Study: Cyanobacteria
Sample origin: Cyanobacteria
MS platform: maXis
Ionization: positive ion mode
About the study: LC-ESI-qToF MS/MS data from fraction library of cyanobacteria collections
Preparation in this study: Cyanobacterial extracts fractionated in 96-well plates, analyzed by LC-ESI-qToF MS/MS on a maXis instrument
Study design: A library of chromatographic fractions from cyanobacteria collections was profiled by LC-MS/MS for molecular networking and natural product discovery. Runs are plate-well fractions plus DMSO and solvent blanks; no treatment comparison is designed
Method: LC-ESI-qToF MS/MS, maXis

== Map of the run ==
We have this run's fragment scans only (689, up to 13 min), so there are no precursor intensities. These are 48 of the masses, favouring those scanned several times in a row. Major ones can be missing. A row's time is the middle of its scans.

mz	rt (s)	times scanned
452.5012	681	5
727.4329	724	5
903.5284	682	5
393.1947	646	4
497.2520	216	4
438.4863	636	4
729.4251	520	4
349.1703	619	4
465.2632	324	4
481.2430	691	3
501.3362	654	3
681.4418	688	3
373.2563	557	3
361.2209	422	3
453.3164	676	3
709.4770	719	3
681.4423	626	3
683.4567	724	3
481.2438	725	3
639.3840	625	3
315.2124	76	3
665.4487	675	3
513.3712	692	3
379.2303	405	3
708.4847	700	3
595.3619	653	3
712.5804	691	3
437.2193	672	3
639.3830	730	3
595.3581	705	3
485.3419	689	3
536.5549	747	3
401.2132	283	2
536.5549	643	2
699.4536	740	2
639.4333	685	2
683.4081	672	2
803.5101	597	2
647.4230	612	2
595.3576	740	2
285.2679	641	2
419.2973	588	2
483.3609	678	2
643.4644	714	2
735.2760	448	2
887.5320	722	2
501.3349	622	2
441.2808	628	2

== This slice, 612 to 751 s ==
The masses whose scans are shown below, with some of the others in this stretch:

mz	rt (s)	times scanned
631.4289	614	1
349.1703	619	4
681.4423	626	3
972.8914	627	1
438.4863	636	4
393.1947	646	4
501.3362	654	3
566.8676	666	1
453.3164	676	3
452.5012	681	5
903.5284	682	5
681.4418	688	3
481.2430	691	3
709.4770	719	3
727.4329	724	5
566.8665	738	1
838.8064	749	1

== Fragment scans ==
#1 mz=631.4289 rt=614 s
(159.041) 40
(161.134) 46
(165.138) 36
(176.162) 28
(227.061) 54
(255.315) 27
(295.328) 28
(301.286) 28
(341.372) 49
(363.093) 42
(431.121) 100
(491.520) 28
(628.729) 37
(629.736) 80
Ion formula probably C39H60NaO5+. This ion alone may not settle the call. Some main peaks are unassigned, so the spectrum may be mixed.

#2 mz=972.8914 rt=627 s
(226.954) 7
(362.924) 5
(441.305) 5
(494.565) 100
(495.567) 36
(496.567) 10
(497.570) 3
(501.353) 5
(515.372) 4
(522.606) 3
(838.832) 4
Ion formula probably C62H118NO6+.
Peak formulas, by exact mass: m/z 494.565 C34H72N+

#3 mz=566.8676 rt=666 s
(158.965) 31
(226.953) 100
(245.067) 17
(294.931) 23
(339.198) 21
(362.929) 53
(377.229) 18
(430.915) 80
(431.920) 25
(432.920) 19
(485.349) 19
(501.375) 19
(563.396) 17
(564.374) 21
Reads as inorganic or metal-containing ion. This scan alone may not settle the call.

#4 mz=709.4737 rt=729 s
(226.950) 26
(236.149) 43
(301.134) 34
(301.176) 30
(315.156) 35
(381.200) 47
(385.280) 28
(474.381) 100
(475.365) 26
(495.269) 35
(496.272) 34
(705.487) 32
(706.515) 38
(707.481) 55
Ion formula probably C38H71NaO8P+. The call may need more than this one scan.
Peak formulas, by exact mass: m/z 385.280 C20H43NaO3P+

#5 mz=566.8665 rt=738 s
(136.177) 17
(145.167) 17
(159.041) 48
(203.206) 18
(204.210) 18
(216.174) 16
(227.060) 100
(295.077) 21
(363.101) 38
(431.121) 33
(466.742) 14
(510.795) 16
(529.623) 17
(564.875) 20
Reads as inorganic or metal-containing ion. This scan alone may not settle the call.

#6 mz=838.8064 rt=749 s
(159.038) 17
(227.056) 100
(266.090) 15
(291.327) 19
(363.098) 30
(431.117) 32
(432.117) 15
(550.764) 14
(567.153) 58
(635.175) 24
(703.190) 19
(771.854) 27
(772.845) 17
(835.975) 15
Likely salt cluster ion: C9H11N2O25Na11K+. This scan alone may not settle the call.

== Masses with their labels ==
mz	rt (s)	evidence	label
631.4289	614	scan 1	tentatively C39H60NaO5+ (the spectrum may be mixed)
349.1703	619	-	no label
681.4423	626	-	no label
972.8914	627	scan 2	tentatively C62H118NO6+
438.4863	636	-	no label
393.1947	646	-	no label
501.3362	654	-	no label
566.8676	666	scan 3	probably an inorganic or metal-containing ion
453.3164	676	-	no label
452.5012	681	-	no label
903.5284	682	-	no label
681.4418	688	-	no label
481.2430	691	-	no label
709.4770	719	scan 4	tentatively C38H71NaO8P+
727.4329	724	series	likely a PEG-type polymer or detergent, in a series 44.026 Da apart in neutral mass
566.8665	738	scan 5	probably an inorganic or metal-containing ion
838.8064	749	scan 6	probably a salt cluster ion